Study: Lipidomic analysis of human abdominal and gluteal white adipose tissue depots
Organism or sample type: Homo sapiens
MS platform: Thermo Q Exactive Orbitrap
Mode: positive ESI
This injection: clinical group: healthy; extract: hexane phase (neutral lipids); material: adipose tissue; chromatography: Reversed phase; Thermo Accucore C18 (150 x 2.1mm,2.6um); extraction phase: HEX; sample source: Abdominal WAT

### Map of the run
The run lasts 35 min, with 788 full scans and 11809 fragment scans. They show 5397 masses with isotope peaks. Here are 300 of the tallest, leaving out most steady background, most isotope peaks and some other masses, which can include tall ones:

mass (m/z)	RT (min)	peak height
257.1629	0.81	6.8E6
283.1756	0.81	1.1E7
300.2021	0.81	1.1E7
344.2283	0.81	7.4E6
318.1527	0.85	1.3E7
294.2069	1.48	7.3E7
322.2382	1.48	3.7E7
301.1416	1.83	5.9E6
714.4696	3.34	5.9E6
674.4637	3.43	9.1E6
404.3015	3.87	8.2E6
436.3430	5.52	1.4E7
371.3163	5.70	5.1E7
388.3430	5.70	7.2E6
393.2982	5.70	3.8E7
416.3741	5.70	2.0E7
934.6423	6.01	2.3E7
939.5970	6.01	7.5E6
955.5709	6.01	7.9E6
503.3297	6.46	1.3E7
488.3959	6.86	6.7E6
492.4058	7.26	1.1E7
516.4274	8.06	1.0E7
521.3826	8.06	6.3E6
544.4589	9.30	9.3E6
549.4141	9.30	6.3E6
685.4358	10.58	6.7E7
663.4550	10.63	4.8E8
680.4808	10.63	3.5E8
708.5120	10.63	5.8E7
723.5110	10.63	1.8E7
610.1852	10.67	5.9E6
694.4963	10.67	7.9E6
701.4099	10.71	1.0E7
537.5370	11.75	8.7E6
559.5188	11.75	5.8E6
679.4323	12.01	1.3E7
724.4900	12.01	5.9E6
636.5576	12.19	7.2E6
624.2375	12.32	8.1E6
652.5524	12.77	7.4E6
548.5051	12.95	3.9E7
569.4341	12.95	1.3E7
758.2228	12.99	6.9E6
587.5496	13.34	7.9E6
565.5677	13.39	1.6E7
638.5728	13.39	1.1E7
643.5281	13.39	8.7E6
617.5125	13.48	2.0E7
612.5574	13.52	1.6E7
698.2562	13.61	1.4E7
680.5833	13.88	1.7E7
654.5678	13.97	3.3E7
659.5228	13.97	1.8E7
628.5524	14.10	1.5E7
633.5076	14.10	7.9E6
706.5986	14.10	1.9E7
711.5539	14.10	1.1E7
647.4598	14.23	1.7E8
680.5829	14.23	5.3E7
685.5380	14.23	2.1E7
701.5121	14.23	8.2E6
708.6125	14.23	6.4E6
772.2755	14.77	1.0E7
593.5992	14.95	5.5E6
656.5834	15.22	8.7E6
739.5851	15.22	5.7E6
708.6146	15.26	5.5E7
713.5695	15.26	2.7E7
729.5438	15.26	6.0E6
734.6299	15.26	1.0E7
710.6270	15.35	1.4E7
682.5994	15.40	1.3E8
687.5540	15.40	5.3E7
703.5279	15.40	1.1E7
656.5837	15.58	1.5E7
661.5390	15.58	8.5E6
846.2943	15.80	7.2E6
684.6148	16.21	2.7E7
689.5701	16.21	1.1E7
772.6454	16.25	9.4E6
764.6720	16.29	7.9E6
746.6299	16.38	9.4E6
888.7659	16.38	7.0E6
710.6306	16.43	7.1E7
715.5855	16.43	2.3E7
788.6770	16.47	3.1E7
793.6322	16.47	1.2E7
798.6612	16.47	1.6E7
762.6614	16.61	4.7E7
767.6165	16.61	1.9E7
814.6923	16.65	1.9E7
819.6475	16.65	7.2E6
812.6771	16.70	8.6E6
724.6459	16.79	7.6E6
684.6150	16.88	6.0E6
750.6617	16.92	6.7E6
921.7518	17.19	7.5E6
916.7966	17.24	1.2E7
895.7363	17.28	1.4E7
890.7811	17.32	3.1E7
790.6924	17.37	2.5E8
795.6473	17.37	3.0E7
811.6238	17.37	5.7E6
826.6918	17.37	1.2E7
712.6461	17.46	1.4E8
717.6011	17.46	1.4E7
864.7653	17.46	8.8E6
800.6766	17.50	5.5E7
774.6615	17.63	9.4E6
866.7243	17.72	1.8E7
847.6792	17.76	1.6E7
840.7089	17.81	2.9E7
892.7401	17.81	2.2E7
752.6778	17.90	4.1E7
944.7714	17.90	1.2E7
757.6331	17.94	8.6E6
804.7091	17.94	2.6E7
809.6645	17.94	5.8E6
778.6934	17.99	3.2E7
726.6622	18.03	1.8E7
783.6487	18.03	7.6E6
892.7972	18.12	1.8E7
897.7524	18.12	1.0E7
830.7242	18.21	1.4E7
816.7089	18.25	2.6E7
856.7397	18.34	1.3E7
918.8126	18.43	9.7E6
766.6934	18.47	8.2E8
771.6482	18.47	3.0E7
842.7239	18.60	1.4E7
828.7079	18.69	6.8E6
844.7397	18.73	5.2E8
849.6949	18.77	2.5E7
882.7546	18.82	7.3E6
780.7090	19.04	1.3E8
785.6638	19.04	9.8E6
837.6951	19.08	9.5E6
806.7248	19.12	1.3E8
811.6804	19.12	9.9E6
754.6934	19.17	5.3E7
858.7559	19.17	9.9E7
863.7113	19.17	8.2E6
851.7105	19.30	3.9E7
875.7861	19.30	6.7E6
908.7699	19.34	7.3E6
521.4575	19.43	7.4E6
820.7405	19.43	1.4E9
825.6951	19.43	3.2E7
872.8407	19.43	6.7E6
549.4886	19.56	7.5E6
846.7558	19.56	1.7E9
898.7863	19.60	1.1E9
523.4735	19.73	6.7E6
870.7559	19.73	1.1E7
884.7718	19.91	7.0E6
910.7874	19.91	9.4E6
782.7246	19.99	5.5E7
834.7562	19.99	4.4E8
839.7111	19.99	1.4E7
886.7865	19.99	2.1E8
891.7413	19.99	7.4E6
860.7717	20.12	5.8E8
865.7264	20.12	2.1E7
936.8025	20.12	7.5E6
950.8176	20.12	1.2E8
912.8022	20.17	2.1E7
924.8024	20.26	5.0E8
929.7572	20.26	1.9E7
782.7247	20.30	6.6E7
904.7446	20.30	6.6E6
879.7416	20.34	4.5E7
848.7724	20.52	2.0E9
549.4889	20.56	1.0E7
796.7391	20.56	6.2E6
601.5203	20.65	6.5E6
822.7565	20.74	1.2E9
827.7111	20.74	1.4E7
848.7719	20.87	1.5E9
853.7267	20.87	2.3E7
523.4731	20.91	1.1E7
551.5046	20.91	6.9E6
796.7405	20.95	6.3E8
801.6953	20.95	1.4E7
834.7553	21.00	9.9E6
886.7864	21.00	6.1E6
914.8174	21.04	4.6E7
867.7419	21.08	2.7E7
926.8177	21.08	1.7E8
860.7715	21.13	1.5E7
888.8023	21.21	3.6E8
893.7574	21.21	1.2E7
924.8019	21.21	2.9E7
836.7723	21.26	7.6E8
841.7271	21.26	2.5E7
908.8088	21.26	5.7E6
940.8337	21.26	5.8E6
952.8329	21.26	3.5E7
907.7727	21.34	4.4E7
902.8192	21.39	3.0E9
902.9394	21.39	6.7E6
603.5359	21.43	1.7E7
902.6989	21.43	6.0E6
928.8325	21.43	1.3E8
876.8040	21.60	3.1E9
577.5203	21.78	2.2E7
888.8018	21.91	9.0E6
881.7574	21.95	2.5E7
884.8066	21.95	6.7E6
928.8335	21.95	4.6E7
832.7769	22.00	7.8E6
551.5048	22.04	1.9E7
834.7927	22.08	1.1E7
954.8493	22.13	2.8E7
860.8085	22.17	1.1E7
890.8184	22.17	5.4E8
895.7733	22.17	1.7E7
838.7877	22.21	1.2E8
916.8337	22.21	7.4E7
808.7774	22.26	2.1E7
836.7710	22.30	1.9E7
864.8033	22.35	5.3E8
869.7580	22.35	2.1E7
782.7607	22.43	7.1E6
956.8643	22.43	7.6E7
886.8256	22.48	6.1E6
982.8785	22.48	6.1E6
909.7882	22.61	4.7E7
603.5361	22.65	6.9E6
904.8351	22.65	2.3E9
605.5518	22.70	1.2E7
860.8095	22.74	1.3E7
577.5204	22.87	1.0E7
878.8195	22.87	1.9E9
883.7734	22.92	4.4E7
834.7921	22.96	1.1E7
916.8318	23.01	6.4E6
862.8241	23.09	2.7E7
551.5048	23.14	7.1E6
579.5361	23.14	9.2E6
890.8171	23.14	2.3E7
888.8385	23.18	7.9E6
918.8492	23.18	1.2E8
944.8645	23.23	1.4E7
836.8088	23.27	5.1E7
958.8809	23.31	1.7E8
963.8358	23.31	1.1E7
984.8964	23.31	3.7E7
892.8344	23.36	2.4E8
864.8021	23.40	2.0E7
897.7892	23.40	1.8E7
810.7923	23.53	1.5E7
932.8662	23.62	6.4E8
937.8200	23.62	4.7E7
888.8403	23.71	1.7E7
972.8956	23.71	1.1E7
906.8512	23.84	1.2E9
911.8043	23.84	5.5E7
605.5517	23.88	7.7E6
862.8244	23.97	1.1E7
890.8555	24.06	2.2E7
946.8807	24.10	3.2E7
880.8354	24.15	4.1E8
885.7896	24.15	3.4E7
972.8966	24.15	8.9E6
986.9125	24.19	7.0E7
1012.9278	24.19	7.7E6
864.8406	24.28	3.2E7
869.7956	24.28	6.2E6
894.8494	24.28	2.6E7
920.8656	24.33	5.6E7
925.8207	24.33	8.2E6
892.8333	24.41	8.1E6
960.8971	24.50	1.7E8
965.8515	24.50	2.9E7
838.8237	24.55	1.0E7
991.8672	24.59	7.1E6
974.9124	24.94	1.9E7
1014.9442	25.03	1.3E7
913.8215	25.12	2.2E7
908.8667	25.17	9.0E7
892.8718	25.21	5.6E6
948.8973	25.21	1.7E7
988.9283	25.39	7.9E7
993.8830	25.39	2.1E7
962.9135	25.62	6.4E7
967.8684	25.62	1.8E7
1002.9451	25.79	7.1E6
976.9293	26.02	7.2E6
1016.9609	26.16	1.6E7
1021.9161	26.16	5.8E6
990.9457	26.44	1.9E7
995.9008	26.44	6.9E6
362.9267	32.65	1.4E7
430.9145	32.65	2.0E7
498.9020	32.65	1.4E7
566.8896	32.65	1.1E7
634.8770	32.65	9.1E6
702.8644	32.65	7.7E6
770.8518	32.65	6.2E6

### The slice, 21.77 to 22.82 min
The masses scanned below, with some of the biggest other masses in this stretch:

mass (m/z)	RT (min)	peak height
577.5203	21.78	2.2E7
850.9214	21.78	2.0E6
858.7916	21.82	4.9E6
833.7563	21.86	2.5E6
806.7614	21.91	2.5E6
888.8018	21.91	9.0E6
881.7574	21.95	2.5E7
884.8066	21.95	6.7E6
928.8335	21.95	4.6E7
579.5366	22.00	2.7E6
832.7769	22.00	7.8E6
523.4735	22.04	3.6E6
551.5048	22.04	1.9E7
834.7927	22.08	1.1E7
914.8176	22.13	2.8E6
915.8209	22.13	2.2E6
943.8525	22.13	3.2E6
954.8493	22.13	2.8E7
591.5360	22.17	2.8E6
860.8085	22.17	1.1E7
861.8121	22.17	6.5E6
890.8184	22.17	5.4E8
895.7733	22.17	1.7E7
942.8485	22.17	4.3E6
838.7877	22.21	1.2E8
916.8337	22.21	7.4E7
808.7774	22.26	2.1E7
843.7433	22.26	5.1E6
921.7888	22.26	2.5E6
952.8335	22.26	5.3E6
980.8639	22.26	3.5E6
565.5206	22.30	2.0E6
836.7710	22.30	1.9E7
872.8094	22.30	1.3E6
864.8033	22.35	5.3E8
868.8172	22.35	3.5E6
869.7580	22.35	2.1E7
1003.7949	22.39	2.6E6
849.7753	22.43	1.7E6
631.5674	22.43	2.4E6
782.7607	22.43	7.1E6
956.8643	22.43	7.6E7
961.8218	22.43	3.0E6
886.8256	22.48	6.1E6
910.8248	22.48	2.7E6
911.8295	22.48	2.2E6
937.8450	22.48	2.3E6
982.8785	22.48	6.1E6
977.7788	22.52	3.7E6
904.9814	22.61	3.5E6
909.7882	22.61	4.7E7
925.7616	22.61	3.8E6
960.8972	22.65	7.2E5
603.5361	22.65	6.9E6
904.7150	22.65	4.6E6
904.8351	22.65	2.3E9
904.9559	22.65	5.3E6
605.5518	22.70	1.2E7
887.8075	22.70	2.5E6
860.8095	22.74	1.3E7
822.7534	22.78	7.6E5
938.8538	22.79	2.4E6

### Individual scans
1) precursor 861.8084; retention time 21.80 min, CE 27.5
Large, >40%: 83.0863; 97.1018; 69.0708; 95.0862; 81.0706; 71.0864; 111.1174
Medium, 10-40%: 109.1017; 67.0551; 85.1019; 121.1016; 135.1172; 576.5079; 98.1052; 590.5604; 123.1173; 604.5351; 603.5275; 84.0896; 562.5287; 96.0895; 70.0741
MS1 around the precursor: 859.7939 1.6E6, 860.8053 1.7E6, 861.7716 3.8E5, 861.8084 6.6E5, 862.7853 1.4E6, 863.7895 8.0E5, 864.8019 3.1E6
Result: Tentative composition C55H106NO5+.

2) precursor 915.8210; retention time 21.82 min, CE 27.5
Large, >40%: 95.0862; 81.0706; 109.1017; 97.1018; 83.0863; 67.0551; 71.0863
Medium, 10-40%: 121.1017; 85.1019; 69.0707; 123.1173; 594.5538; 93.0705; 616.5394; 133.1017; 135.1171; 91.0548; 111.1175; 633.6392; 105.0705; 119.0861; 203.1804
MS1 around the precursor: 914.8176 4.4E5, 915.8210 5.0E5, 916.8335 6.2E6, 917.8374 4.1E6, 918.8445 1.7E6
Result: Tentative composition C58H108NO6+.

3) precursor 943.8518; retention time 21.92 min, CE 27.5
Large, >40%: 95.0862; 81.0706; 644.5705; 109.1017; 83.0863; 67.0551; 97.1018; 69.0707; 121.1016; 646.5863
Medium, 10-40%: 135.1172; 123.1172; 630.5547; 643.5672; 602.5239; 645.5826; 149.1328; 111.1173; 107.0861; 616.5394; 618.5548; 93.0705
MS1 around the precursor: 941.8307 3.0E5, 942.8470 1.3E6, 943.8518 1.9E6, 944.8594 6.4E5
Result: Tentative composition C60H112NO6+.

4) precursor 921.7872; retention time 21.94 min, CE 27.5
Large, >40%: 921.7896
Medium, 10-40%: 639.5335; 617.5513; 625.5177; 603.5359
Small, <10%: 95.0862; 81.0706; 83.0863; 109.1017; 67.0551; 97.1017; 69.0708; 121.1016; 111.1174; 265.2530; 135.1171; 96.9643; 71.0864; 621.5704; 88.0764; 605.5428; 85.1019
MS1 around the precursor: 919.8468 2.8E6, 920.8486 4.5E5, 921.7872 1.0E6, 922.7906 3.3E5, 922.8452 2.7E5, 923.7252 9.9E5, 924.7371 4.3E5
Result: Tentative composition C58H106NaO6+.
Peak assignments: 67.0551 C5H7+; 69.0708 C5H9+; 71.0864 C5H11+; 81.0706 C6H9+; 83.0863 C6H11+; 85.1019 C6H13+; 95.0862 C7H11+; 97.1017 C7H13+; 109.1017 C8H13+; 111.1174 C8H15+; 265.2530 C18H33O+; 625.5177 C39H70NaO4+; 639.5335 C40H72NaO4+; 921.7896 C58H106NaO6+ (precursor)

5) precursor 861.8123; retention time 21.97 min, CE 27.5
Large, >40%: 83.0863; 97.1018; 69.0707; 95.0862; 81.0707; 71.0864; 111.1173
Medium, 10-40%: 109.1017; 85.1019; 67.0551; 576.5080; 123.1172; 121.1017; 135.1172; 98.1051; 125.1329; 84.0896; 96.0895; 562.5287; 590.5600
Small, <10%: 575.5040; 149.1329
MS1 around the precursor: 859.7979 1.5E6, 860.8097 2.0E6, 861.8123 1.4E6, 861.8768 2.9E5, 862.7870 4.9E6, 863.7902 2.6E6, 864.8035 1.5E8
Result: Tentative composition C55H106NO5+.

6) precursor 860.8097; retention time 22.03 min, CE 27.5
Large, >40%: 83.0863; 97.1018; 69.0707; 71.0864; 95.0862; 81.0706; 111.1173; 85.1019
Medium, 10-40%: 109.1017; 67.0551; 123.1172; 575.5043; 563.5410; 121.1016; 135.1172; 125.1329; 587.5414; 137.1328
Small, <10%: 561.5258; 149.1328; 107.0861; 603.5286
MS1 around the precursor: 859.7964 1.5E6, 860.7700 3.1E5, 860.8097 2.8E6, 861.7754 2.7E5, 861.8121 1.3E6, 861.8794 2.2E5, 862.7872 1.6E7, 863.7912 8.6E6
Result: Likely formula C55H102O5 ([M+NH4]+, ion C55H106NO5+).
Peak assignments: 67.0551 C5H7+; 69.0707 C5H9+; 71.0864 C5H11+; 81.0706 C6H9+; 83.0863 C6H11+; 85.1019 C6H13+; 95.0862 C7H11+; 97.1018 C7H13+; 107.0861 C8H11+; 109.1017 C8H13+; 111.1173 C8H15+; 125.1329 C9H17+; 561.5258 C37H69O3+; 563.5410 C37H71O3+; 575.5043 C37H67O4+; 587.5414 C39H71O3+

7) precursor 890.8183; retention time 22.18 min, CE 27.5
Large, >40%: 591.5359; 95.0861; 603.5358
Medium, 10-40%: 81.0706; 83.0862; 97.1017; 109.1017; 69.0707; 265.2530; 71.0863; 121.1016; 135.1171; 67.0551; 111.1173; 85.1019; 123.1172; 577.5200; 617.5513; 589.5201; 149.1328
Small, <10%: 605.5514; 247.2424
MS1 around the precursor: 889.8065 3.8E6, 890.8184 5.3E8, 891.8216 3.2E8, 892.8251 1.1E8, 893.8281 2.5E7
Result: [M+NH4]+ of TG 53:2, C56H104O6 (rule-based lipid annotation).
Peak assignments: 67.0551 C5H7+; 69.0707 C5H9+; 71.0863 C5H11+; 81.0706 C6H9+; 83.0862 C6H11+; 85.1019 C6H13+; 95.0861 C7H11+; 97.1017 C7H13+; 109.1017 C8H13+; 111.1173 C8H15+; 247.2424 C18H31+; 265.2530 C18H33O+; 577.5200 C37H69O4+; 589.5201 C38H69O4+; 591.5359 C38H71O4+; 603.5358 C39H71O4+; 605.5514 C39H73O4+; 617.5513 C40H73O4+

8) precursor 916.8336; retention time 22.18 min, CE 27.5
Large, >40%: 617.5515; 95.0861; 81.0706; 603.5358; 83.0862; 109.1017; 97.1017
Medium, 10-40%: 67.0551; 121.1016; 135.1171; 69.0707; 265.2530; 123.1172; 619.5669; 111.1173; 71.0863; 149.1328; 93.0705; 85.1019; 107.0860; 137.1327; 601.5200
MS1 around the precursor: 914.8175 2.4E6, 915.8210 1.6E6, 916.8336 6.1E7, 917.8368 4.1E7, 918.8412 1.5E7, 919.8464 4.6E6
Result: Lipid: TG 55:3 (C58H106O6, [M+NH4]+).
Peak assignments: 67.0551 C5H7+; 69.0707 C5H9+; 71.0863 C5H11+; 81.0706 C6H9+; 83.0862 C6H11+; 85.1019 C6H13+; 93.0705 C7H9+; 95.0861 C7H11+; 97.1017 C7H13+; 107.0860 C8H11+; 109.1017 C8H13+; 111.1173 C8H15+; 265.2530 C18H33O+; 601.5200 C39H69O4+; 603.5358 C39H71O4+; 617.5515 C40H73O4+; 619.5669 C40H75O4+

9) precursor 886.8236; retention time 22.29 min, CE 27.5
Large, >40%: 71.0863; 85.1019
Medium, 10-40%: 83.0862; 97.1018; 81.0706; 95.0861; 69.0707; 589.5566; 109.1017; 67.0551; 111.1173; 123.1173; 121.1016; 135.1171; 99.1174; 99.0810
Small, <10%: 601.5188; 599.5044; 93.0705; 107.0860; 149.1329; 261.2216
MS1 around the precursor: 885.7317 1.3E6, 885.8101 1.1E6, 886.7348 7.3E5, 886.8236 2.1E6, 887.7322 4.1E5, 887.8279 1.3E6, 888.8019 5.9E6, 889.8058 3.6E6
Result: Likely formula C57H104O5 ([M+NH4]+, ion C57H108NO5+).
Peak assignments: 67.0551 C5H7+; 69.0707 C5H9+; 71.0863 C5H11+; 81.0706 C6H9+; 83.0862 C6H11+; 85.1019 C6H13+; 93.0705 C7H9+; 95.0861 C7H11+; 97.1018 C7H13+; 99.0810 C6H11O+; 99.1174 C7H15+; 107.0860 C8H11+; 109.1017 C8H13+; 111.1173 C8H15+; 589.5566 C39H73O3+

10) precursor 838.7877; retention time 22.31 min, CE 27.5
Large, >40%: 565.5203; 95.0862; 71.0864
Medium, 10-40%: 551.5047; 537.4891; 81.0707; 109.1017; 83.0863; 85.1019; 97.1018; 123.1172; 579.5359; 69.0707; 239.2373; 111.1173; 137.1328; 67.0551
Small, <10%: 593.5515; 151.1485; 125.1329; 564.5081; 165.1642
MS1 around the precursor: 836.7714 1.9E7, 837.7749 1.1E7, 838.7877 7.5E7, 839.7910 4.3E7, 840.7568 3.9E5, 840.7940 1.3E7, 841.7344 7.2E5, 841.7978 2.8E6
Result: [M+NH4]+ of TG 49:0, C52H100O6 (rule-based lipid annotation).
Peak assignments: 67.0551 C5H7+; 69.0707 C5H9+; 71.0864 C5H11+; 81.0707 C6H9+; 83.0863 C6H11+; 85.1019 C6H13+; 95.0862 C7H11+; 97.1018 C7H13+; 109.1017 C8H13+; 111.1173 C8H15+; 125.1329 C9H17+; 151.1485 C11H19+; 239.2373 C16H31O+; 537.4891 C34H65O4+; 551.5047 C35H67O4+; 565.5203 C36H69O4+; 579.5359 C37H71O4+; 593.5515 C38H73O4+

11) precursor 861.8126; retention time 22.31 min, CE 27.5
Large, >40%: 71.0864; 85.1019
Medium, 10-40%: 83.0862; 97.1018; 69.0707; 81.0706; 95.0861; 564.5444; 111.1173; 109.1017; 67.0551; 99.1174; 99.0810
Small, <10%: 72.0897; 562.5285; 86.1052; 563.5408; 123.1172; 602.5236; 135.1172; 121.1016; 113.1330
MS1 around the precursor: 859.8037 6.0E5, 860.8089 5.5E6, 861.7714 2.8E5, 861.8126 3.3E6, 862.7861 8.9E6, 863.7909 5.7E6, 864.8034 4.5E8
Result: Tentative composition C55H106NO5+.

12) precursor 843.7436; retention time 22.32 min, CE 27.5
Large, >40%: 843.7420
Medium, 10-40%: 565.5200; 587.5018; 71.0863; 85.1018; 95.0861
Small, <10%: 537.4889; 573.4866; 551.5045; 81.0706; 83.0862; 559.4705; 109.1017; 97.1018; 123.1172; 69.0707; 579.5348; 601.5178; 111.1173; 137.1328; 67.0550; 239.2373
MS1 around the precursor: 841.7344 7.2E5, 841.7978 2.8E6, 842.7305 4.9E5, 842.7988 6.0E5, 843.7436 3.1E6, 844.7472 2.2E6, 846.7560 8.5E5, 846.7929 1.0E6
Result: Appears at about the same time as scan 10, and together they fit one molecule, C52H100O6, as [M+NH4]+ there and [M+Na]+ here. The ion is then C52H100NaO6+.
Peak assignments: 67.0550 C5H7+; 69.0707 C5H9+; 71.0863 C5H11+; 81.0706 C6H9+; 83.0862 C6H11+; 85.1018 C6H13+; 95.0861 C7H11+; 97.1018 C7H13+; 109.1017 C8H13+; 111.1173 C8H15+; 239.2373 C16H31O+; 573.4866 C35H66NaO4+; 579.5348 C35H72NaO4+; 587.5018 C36H68NaO4+; 601.5178 C37H70NaO4+; 843.7420 C52H100NaO6+ (precursor)

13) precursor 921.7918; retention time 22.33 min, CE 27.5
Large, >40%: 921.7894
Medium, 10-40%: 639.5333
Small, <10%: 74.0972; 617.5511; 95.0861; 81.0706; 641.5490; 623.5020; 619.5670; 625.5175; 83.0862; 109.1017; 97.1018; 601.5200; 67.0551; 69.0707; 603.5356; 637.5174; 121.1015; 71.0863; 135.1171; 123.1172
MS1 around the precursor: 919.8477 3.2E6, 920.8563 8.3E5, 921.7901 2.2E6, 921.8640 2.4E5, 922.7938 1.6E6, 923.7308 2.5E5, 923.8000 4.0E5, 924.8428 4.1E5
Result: Elutes with scan 8, and together they fit one molecule, C58H106O6, as [M+NH4]+ there and [M+Na]+ here. The ion is then C58H106NaO6+.
Peak assignments: 67.0551 C5H7+; 69.0707 C5H9+; 71.0863 C5H11+; 81.0706 C6H9+; 83.0862 C6H11+; 95.0861 C7H11+; 97.1018 C7H13+; 109.1017 C8H13+; 617.5511 C38H74NaO4+; 623.5020 C39H68NaO4+; 639.5333 C40H72NaO4+; 641.5490 C40H74NaO4+; 921.7894 C58H106NaO6+ (precursor)

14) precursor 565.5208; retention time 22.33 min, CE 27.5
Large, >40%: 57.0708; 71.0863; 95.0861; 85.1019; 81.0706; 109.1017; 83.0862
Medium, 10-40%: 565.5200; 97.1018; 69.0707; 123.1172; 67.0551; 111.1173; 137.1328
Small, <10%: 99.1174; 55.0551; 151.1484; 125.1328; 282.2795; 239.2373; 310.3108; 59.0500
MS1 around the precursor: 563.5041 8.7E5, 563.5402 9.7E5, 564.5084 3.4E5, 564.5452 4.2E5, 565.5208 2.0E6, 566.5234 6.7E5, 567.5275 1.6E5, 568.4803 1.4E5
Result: Composition C36H69O4+; not identified further.
Peak assignments: 55.0551 C4H7+; 57.0708 C4H9+; 67.0551 C5H7+; 69.0707 C5H9+; 71.0863 C5H11+; 81.0706 C6H9+; 83.0862 C6H11+; 85.1019 C6H13+; 95.0861 C7H11+; 97.1018 C7H13+; 99.1174 C7H15+; 109.1017 C8H13+; 111.1173 C8H15+; 125.1328 C9H17+; 151.1484 C11H19+; 565.5200 C36H69O4+ (precursor)

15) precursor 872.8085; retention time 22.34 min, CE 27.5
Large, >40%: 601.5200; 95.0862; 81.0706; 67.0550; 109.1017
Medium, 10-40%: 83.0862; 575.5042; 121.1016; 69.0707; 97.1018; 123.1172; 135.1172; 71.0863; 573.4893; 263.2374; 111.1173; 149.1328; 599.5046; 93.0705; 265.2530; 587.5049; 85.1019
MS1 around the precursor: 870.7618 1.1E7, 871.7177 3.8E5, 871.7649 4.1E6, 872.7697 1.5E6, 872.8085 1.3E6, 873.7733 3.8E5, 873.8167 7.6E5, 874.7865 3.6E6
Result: Composition C56H106NO5+; not identified further. Another ion of the same compound would help confirm this.
Peak assignments: 67.0550 C5H7+; 69.0707 C5H9+; 71.0863 C5H11+; 81.0706 C6H9+; 83.0862 C6H11+; 85.1019 C6H13+; 93.0705 C7H9+; 95.0862 C7H11+; 97.1018 C7H13+; 109.1017 C8H13+; 111.1173 C8H15+; 263.2374 C18H31O+; 265.2530 C18H33O+; 573.4893 C37H65O4+; 587.5049 C38H67O4+; 601.5200 C39H69O4+

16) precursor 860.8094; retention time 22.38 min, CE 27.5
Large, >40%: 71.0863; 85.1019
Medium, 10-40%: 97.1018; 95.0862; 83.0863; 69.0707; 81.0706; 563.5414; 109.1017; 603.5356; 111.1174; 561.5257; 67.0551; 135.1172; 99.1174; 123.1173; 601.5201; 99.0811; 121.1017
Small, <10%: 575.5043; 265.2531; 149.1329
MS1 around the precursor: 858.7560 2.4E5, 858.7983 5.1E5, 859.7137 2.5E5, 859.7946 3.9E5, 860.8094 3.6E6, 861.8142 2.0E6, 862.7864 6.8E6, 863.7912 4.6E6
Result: Likely formula C55H102O5 ([M+NH4]+, ion C55H106NO5+).
Peak assignments: 67.0551 C5H7+; 69.0707 C5H9+; 71.0863 C5H11+; 81.0706 C6H9+; 83.0863 C6H11+; 85.1019 C6H13+; 95.0862 C7H11+; 97.1018 C7H13+; 99.0811 C6H11O+; 99.1174 C7H15+; 109.1017 C8H13+; 111.1174 C8H15+; 265.2531 C18H33O+; 561.5257 C37H69O3+; 563.5414 C37H71O3+; 575.5043 C37H67O4+; 603.5356 C39H71O4+

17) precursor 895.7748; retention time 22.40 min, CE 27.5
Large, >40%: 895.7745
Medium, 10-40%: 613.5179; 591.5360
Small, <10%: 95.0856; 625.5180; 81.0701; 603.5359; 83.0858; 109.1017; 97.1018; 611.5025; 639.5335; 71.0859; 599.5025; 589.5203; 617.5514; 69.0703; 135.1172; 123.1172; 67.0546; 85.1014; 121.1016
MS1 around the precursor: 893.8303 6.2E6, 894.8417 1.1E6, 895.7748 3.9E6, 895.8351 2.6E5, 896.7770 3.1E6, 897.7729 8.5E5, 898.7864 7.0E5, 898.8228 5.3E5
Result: This mass peaks at the same time as that of scan 7, and together they fit one molecule, C56H104O6, as [M+NH4]+ there and [M+Na]+ here. That would make the ion C56H104NaO6+.
Peak assignments: 67.0546 C5H7+; 69.0703 C5H9+; 71.0859 C5H11+; 81.0701 C6H9+; 83.0858 C6H11+; 85.1014 C6H13+; 95.0856 C7H11+; 97.1018 C7H13+; 109.1017 C8H13+; 599.5025 C37H68NaO4+; 611.5025 C38H68NaO4+; 613.5179 C38H70NaO4+; 625.5180 C39H70NaO4+; 639.5335 C40H72NaO4+; 895.7745 C56H104NaO6+ (precursor)

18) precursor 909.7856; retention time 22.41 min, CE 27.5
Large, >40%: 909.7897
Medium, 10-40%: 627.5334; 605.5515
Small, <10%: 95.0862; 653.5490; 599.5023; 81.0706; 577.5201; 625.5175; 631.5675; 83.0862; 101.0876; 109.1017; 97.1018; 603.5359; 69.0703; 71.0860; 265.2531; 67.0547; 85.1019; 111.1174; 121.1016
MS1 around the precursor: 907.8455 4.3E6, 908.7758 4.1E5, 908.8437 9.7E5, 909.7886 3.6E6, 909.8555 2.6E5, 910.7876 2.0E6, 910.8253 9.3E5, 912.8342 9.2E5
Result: Likely formula C57H106O6 ([M+Na]+, ion C57H106NaO6+).
Peak assignments: 67.0547 C5H7+; 69.0703 C5H9+; 71.0860 C5H11+; 81.0706 C6H9+; 83.0862 C6H11+; 85.1019 C6H13+; 95.0862 C7H11+; 97.1018 C7H13+; 109.1017 C8H13+; 111.1174 C8H15+; 265.2531 C18H33O+; 599.5023 C37H68NaO4+; 625.5175 C39H70NaO4+; 627.5334 C39H72NaO4+; 653.5490 C41H74NaO4+; 909.7897 C57H106NaO6+ (precursor)

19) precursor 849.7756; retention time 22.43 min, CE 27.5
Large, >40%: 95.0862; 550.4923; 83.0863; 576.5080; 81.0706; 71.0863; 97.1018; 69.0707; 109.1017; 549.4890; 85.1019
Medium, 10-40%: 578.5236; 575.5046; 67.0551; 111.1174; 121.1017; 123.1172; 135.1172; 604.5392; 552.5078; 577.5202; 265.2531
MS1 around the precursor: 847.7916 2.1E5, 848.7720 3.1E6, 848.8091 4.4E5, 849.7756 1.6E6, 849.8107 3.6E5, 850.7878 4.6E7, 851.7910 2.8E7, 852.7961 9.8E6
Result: Tentative composition C53H102NO6+.

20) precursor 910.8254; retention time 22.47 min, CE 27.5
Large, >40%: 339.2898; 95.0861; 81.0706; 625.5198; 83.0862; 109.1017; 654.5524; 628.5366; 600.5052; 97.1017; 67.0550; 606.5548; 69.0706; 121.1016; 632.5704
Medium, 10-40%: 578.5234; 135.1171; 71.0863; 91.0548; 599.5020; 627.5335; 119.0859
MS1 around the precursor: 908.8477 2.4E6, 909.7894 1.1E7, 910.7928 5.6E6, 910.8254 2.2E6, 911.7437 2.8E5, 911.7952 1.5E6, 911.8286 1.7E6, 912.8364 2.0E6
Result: Tentative composition C59H108NO5+. Another ion of the same compound would help confirm this. The spectrum may be mixed.
Peak assignments: 67.0550 C5H7+; 69.0706 C5H9+; 71.0863 C5H11+; 81.0706 C6H9+; 83.0862 C6H11+; 91.0548 C7H7+; 95.0861 C7H11+; 97.1017 C7H13+; 109.1017 C8H13+; 119.0859 C9H11+

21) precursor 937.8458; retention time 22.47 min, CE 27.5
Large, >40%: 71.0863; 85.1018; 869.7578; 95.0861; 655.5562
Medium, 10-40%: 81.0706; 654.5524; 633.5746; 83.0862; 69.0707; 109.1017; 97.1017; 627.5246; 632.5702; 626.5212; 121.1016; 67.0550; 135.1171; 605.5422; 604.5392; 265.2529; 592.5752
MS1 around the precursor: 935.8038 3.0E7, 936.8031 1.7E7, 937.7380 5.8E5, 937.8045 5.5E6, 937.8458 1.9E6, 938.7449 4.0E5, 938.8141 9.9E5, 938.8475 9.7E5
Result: Low-mass fragments fit 109.1017 C8H13+, 97.1017 C7H13+, 95.0861 C7H11+, 85.1018 C6H13+, 83.0862 C6H11+, 81.0706 C6H9+, 71.0863 C5H11+, 69.0707 C5H9+, 67.0550 C5H7+. The spectrum may be mixed.

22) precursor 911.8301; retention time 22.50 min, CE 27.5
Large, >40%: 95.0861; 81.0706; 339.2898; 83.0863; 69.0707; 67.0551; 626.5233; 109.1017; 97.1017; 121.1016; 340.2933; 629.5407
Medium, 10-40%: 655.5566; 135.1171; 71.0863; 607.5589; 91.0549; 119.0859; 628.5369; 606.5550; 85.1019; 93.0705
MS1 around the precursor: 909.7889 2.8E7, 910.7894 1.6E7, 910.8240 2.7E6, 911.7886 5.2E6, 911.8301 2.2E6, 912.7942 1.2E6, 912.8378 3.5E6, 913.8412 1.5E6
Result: Low-mass fragments fit 119.0859 C9H11+, 109.1017 C8H13+, 97.1017 C7H13+, 95.0861 C7H11+, 93.0705 C7H9+, 91.0549 C7H7+, 85.1019 C6H13+, 83.0863 C6H11+, 81.0706 C6H9+, 71.0863 C5H11+, 69.0707 C5H9+, 67.0551 C5H7+. Possible markers: 91.0549 (benzyl or tropylium). The spectrum may be mixed.

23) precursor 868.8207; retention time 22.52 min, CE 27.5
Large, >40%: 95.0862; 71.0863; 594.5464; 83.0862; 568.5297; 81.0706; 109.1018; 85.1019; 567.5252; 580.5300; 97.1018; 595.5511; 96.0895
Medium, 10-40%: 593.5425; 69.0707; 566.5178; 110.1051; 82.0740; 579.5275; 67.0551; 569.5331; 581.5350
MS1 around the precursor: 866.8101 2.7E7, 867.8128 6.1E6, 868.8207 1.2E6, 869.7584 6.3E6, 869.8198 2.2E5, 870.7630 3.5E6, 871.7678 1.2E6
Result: Low-mass fragments fit 109.1018 C8H13+, 97.1018 C7H13+, 95.0862 C7H11+, 85.1019 C6H13+, 83.0862 C6H11+, 81.0706 C6H9+, 71.0863 C5H11+, 69.0707 C5H9+, 67.0551 C5H7+.

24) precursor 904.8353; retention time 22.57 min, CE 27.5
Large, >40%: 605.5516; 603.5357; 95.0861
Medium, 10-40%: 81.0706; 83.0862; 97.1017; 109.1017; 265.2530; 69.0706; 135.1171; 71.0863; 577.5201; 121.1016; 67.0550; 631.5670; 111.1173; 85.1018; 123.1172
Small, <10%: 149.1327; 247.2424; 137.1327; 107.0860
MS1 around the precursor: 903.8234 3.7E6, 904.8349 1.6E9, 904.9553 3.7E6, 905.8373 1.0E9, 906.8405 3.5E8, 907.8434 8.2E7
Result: Elutes with scan 18, and the two masses fit one molecule, C57H106O6, as [M+Na]+ there and [M+NH4]+ here. Level 3: TG 54:2 | C57H106O6 | [M+NH4]+.
Peak assignments: 67.0550 C5H7+; 69.0706 C5H9+; 71.0863 C5H11+; 81.0706 C6H9+; 83.0862 C6H11+; 85.1018 C6H13+; 95.0861 C7H11+; 97.1017 C7H13+; 107.0860 C8H11+; 109.1017 C8H13+; 111.1173 C8H15+; 247.2424 C18H31+; 577.5201 C37H69O4+; 603.5357 C39H71O4+; 605.5516 C39H73O4+; 631.5670 C41H75O4+

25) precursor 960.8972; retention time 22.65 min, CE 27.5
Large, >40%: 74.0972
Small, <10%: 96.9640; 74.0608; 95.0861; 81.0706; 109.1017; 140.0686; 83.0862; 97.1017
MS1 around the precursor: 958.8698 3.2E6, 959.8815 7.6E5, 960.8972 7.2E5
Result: Composition C61H118NO6+; not identified further.

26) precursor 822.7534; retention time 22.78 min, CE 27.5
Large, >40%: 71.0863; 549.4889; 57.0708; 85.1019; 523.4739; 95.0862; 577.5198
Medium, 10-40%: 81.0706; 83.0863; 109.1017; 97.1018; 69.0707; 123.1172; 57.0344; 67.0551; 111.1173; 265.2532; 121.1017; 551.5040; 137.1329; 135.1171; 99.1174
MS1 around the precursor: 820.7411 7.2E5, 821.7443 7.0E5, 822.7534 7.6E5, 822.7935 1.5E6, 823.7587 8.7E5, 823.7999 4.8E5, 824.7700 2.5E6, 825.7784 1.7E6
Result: Likely formula C51H96O6 ([M+NH4]+, ion C51H100NO6+). Class: Glycerolipids.
Peak assignments: 57.0344 C3H5O+; 57.0708 C4H9+; 67.0551 C5H7+; 69.0707 C5H9+; 71.0863 C5H11+; 81.0706 C6H9+; 83.0863 C6H11+; 85.1019 C6H13+; 95.0862 C7H11+; 97.1018 C7H13+; 99.1174 C7H15+; 109.1017 C8H13+; 111.1173 C8H15+; 265.2532 C18H33O+; 523.4739 C33H63O4+; 549.4889 C35H65O4+

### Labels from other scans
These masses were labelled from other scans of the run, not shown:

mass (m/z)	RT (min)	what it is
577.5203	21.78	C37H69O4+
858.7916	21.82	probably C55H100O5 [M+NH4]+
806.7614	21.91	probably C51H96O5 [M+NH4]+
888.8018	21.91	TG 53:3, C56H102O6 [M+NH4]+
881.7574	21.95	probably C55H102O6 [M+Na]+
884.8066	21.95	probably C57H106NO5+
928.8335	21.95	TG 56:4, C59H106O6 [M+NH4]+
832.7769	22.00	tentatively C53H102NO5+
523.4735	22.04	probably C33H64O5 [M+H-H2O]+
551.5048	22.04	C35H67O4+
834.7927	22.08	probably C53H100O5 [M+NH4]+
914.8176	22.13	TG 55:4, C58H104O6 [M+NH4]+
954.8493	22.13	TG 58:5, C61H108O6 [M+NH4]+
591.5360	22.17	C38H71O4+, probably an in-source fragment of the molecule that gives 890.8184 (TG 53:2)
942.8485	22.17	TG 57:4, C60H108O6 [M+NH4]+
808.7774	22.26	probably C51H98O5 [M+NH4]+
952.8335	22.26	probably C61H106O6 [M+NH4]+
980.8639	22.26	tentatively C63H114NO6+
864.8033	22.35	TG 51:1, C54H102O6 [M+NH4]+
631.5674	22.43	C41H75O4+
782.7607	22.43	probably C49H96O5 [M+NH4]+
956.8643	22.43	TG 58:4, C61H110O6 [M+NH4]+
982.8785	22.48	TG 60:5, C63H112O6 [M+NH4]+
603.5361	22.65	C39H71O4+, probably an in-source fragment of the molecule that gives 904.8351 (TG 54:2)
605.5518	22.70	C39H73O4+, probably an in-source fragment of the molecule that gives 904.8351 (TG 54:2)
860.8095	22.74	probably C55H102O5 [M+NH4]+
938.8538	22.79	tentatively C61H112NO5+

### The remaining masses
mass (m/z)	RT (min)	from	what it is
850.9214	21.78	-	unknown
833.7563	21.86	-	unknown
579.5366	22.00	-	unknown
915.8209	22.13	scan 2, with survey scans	probably an isotope peak of 914.8176
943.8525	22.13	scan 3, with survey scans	probably an isotope peak of 942.8485
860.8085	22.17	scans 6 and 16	probably C55H102O5 [M+NH4]+
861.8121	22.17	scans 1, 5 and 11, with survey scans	probably an isotope peak of 860.8085
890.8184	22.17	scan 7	TG 53:2, C56H104O6 [M+NH4]+
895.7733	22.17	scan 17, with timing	probably [M+Na]+ of the molecule that gives 890.8184 (TG 53:2)
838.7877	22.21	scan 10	TG 49:0, C52H100O6 [M+NH4]+
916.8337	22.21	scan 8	TG 55:3, C58H106O6 [M+NH4]+
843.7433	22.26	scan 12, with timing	probably [M+Na]+ of the molecule that gives 838.7877 (TG 49:0)
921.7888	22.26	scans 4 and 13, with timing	probably [M+Na]+ of the molecule that gives 916.8337 (TG 55:3)
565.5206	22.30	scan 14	C36H69O4+
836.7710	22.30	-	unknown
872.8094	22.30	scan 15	probably C56H106NO5+
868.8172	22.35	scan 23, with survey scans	probably an isotope peak of 864.8033
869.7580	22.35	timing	probably [M+Na]+ of the molecule that gives 864.8033 (TG 51:1)
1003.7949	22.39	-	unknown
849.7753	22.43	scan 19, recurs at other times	perhaps an isotope peak of C53H102NO6+ (perhaps background, or a peak's tail)
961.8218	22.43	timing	probably [M+Na]+ of the molecule that gives 956.8643 (TG 58:4)
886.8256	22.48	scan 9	probably C57H104O5 [M+NH4]+
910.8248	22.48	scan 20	tentatively C59H108NO5+ (the spectrum may be mixed)
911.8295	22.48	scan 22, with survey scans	probably an isotope peak of 910.8248
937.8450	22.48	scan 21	unknown
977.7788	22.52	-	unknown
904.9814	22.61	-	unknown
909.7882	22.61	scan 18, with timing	probably [M+Na]+ of the molecule that gives 904.8351 (TG 54:2)
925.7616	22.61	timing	probably [M+K]+ of the molecule that gives 904.8351 (TG 54:2)
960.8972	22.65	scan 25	C61H118NO6+
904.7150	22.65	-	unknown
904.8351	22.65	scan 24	TG 54:2, C57H106O6 [M+NH4]+
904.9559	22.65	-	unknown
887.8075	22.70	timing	probably [M+H]+ of the molecule that gives 904.8351 (TG 54:2)
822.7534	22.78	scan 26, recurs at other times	probably C51H96O6 [M+NH4]+ (perhaps background, or a peak's tail)

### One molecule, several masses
- At 22.17 min, 3 masses probably come from one molecule, TG 53:2 (C56H104O6): 890.8184 [M+NH4]+, 895.7733 [M+Na]+ and 591.5360 fragment.
- At 22.21 min, 2 masses probably come from one molecule, TG 49:0 (C52H100O6): 838.7877 [M+NH4]+ and 843.7433 [M+Na]+.
- At 22.21 min, 2 masses probably come from one molecule, TG 55:3 (C58H106O6): 916.8337 [M+NH4]+ and 921.7888 [M+Na]+.
- At 22.35 min, 2 masses probably come from one molecule, TG 51:1 (C54H102O6): 864.8033 [M+NH4]+ and 869.7580 [M+Na]+.
- At 22.43 min, 2 masses probably come from one molecule, TG 58:4 (C61H110O6): 956.8643 [M+NH4]+ and 961.8218 [M+Na]+.
- At 22.65 min, 6 masses probably come from one molecule, TG 54:2 (C57H106O6): 904.8351 [M+NH4]+, 887.8075 [M+H]+, 909.7882 [M+Na]+, 925.7616 [M+K]+, 603.5361 fragment and 605.5518 fragment.